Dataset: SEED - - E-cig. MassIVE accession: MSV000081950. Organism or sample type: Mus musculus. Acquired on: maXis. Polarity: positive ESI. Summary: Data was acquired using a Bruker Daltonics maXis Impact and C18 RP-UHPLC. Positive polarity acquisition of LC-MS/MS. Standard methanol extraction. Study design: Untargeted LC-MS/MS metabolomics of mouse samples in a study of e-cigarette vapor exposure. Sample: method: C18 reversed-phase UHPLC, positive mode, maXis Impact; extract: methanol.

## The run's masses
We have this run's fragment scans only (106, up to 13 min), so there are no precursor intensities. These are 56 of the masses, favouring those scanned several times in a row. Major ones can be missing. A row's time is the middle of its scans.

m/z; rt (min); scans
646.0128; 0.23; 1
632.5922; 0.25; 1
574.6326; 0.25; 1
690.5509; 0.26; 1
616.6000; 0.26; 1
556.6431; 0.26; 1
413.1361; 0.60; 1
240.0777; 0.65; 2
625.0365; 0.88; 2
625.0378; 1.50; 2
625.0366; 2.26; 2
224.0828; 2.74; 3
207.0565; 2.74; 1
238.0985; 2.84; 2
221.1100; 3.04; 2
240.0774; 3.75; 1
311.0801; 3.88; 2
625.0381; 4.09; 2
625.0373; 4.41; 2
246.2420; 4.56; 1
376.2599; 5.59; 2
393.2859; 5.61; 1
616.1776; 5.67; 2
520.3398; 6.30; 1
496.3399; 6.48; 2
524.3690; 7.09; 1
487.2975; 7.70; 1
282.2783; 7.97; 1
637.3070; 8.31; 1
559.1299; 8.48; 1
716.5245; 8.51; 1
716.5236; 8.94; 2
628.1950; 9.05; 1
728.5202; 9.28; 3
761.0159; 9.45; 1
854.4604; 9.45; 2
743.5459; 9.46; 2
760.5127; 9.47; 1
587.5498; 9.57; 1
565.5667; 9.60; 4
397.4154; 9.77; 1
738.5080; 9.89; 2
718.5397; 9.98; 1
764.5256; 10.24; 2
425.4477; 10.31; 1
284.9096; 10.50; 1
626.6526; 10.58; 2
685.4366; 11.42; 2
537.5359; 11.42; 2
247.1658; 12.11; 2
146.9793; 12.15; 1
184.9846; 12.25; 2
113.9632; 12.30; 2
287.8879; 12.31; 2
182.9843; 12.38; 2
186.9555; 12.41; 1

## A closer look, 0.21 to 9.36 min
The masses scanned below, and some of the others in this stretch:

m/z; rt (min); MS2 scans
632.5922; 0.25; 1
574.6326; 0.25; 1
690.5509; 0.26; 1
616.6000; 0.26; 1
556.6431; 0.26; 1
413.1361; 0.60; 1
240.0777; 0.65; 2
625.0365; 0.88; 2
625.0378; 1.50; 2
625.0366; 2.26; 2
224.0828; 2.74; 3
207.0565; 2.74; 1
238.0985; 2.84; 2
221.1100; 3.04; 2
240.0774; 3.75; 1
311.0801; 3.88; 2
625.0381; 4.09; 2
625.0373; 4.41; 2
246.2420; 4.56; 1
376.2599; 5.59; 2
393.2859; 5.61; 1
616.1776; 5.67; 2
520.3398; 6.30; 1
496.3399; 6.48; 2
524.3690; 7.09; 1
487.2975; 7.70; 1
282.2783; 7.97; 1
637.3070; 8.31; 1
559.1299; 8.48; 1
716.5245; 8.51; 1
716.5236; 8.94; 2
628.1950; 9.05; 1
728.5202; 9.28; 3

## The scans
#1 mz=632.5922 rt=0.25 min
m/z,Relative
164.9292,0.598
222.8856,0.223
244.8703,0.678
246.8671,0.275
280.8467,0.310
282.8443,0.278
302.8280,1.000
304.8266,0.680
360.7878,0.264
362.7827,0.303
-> Likely inorganic or metal-containing ion. Confidence 0.80.

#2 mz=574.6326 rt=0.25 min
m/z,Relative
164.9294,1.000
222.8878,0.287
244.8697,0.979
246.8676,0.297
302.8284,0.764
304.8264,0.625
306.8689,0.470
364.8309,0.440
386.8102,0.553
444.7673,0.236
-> Likely inorganic or metal-containing ion. Confidence 0.80.

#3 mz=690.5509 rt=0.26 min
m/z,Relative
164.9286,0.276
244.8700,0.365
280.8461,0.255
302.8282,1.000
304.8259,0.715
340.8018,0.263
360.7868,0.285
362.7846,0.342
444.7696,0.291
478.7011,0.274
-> Likely inorganic or metal-containing ion. Confidence 0.80.

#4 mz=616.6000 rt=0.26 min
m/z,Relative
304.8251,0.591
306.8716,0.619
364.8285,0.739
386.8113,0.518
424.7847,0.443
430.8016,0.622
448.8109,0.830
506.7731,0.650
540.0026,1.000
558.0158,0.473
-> Likely inorganic or metal-containing ion. Confidence 0.80.

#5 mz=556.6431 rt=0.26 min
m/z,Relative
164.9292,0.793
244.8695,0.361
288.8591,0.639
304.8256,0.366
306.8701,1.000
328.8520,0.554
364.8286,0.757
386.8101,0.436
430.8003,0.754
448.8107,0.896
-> Likely inorganic or metal-containing ion. Confidence 0.80.

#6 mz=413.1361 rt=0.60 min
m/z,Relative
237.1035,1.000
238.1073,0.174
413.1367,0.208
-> C18H25N2O7S+; most likely C18H24N2O7S as [M+H]+. No structure assigned. Confidence 0.72. Likely class: Organooxygen compounds. This scan alone may not settle the call.
Possible structures for C18H24N2O7S [M+H]+ (probability):
  Cc1cc(OC2OC(C(=O)O)C(O)C(O)C2O)cc(C)c1NC1=NCCCS1: 20%
  Cc1ccc(OC2OC(C(=O)O)C(O)C(O)C2O)c(C)c1NC1=NCCCS1: 19%
  other: 61%

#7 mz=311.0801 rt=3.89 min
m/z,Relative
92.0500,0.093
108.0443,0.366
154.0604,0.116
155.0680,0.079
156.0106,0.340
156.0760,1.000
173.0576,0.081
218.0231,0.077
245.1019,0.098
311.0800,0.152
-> Assigned ions: 156.0760 C6H10N3O2+, 156.0106 C6H6NO2S+, 108.0443 C6H6NO+. [M+H]+ of C12H14N4O4S, probably Sulfadimethoxine, COc1cc(NS(=O)(=O)c2ccc(N)cc2)nc(OC)n1. Confidence 0.79.
Possible structures for C12H14N4O4S [M+H]+ (probability):
  Sulfadimethoxine, COc1cc(NS(=O)(=O)c2ccc(N)cc2)nc(OC)n1: 79%
  sulphamoprine, COc1cc(OC)nc(NS(=O)(=O)c2ccc(N)cc2)n1: 9%
  Sulfadoxine, COc1ncnc(NS(=O)(=O)c2ccc(N)cc2)c1OC: 5%
  other: 7%

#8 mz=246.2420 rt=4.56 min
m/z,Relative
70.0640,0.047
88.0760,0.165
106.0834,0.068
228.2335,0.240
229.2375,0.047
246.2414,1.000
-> Ion formula C14H32NO2+; adduct and structure open.

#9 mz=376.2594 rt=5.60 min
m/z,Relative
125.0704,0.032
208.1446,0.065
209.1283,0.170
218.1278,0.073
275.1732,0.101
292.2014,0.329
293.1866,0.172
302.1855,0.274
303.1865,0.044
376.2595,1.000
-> [M+H]+ of C21H33N3O3, probably CC(C)(C)C(=O)Nc1cc(NC(=O)C(C)(C)C)cc(NC(=O)C(C)(C)C)c1. Confidence 0.71. Likely class: Benzene and substituted derivatives.
Possible structures for C21H33N3O3 [M+H]+ (probability):
  CC(C)(C)C(=O)Nc1cc(NC(=O)C(C)(C)C)cc(NC(=O)C(C)(C)C)c1: 71%
  other: 29%

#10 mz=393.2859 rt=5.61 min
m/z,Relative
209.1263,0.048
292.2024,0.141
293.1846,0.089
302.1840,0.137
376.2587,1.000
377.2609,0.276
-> Elutes with scan 9, and together they fit one molecule, C21H33N3O3, as [M+H]+ there and [M+NH4]+ here. Fragment formulas: 376.2587 C21H34N3O3+, 293.1846 C16H25N2O3+, 292.2024 C16H26N3O2+, 209.1263 C11H17N2O2+. [M+NH4]+ of C21H33N3O3; best candidate, uncertain: CC(C)(C)C(=O)Nc1cc(NC(=O)C(C)(C)C)cc(NC(=O)C(C)(C)C)c1. Confidence 0.67.
Possible structures for C21H33N3O3 [M+NH4]+ (probability):
  CC(C)(C)C(=O)Nc1cc(NC(=O)C(C)(C)C)cc(NC(=O)C(C)(C)C)c1: 67%
  N-[3,5-bis(2-methylbutanoylamino)phenyl]-2-methylbutanamide, CCC(C)C(=O)Nc1cc(NC(=O)C(C)CC)cc(NC(=O)C(C)CC)c1: 5%
  other: 28%

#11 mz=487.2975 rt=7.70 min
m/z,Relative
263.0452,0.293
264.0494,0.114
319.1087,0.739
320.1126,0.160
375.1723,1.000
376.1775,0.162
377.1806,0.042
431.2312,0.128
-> Peaks explained: 431.2312 C25H36O4P+, 375.1723 C21H28O4P+, 319.1087 C17H20O4P+, 263.0452 C13H12O4P+. [M+H]+ of C29H43O4P; best candidate, uncertain: CC(C)(C)c1cc2c(c(C(C)(C)C)c1)OP(=O)(O)Oc1c(cc(C(C)(C)C)cc1C(C)(C)C)C2. Confidence 0.53. Likely class: Organic phosphoric acids and derivatives.
Possible structures for C29H43O4P [M+H]+ (probability):
  CC(C)(C)c1cc2c(c(C(C)(C)C)c1)OP(=O)(O)Oc1c(cc(C(C)(C)C)cc1C(C)(C)C)C2: 53%
  CC(C)(C)c1ccc2c(C(C)(C)C)c1Cc1c(C(C)(C)C)ccc(c1C(C)(C)C)OP(=O)(O)O2: 4%
  COP1(=O)Oc2c(cc(C(C)(C)C)cc2C(C)(C)C)-c2cc(C(C)(C)C)cc(C(C)(C)C)c2O1: 4%
  CC(C)(C)c1cc2c(c(C(C)(C)C)c1)Cc1c(cc(C(C)(C)C)cc1C(C)(C)C)OP(=O)(O)O2: 4%
  other: 35%

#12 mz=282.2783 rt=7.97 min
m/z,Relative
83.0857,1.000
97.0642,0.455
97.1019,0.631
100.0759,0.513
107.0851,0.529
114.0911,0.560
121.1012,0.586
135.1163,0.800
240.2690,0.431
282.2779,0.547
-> Fragment formulas: 135.1163 C10H15+, 121.1012 C9H13+, 97.1019 C7H13+, 83.0857 C6H11+. A weak lead: FA 18:1 amide, C18H35NO, [M+H]+. Confidence 0.51.

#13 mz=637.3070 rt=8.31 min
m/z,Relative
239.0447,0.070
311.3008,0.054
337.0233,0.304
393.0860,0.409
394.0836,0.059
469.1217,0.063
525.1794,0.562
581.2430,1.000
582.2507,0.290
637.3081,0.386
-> Fragment formulas: 581.2430 C29H43O8P2+, 525.1794 C25H35O8P2+, 393.0860 C15H23O8P2+. Ion formula probably C33H51O8P2+. Confidence 0.58.
Possible structures for C33H50O8P2 [M+H]+ (probability):
  CC(C)(C)c1ccc(OP2(=O)OCC3(CO2)COP(=O)(Oc2ccc(C(C)(C)C)cc2C(C)(C)C)OC3)c(C(C)(C)C)c1: 47%
  other: 53%

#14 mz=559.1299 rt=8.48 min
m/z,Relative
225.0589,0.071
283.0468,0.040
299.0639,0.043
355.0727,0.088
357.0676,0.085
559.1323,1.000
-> Likely siloxane background ion. This scan alone may not settle the call. Confidence 0.93.

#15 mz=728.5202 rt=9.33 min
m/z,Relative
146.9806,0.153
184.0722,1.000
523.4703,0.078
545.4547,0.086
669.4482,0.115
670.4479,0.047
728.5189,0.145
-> Peaks explained: 669.4482 C35H67NaO8P+, 146.9806 C2H5NaO4P+. Ion formula probably C38H76NNaO8P+. Confidence 0.87. Likely class: Glycerophospholipids.

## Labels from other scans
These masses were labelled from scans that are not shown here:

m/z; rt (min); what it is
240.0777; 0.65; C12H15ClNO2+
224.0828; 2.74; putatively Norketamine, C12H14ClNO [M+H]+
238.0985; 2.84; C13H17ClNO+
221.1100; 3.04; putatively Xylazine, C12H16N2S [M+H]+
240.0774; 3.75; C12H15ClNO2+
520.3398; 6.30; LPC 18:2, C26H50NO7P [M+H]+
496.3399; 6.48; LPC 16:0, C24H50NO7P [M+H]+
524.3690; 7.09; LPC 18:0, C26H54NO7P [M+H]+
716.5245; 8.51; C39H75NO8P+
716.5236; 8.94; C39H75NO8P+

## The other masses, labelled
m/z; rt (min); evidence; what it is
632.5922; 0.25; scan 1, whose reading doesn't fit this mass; not assigned
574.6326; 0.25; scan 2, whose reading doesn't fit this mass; not assigned
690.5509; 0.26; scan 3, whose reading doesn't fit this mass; not assigned
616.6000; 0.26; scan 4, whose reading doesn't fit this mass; not assigned
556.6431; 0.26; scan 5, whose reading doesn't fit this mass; not assigned
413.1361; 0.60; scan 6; probably C18H24N2O7S [M+H]+
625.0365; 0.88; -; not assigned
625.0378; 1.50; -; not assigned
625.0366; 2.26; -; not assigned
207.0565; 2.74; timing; probably [M+H-NH3]+ of the molecule that gives 224.0828 (putatively Norketamine)
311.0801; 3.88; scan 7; likely Sulfadimethoxine, C12H14N4O4S [M+H]+, often an added standard
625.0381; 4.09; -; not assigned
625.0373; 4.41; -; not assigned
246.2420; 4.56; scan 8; probably C14H32NO2+
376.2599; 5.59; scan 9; likely CC(C)(C)C(=O)Nc1cc(NC(=O)C(C)(C)C)cc(NC(=O)C(C)(C)C)c1, C21H33N3O3 [M+H]+, usually a lab contaminant
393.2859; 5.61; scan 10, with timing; probably [M+NH4]+ of the molecule that gives 376.2599 (C21H33N3O3), usually a lab contaminant
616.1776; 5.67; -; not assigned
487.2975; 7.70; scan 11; tentatively CC(C)(C)c1cc2c(c(C(C)(C)C)c1)OP(=O)(O)Oc1c(cc(C(C)(C)C)cc1C(C)(C)C)C2, C29H43O4P [M+H]+, usually a lab contaminant
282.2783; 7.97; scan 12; tentatively FA 18:1 amide, C18H35NO [M+H]+, usually a lab contaminant
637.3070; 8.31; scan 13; tentatively C33H51O8P2+
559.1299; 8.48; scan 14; probably a siloxane background ion
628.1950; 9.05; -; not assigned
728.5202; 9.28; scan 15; tentatively C38H76NNaO8P+

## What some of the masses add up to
- At 2.74 min, 2 masses probably come from one molecule, putatively Norketamine (C12H14ClNO): 224.0828 [M+H]+ and 207.0565 [M+H-NH3]+.
- At 5.59 min, 2 masses probably come from one molecule, likely CC(C)(C)C(=O)Nc1cc(NC(=O)C(C)(C)C)cc(NC(=O)C(C)(C)C)c1 (C21H33N3O3), usually a lab contaminant: 376.2599 [M+H]+ and 393.2859 [M+NH4]+.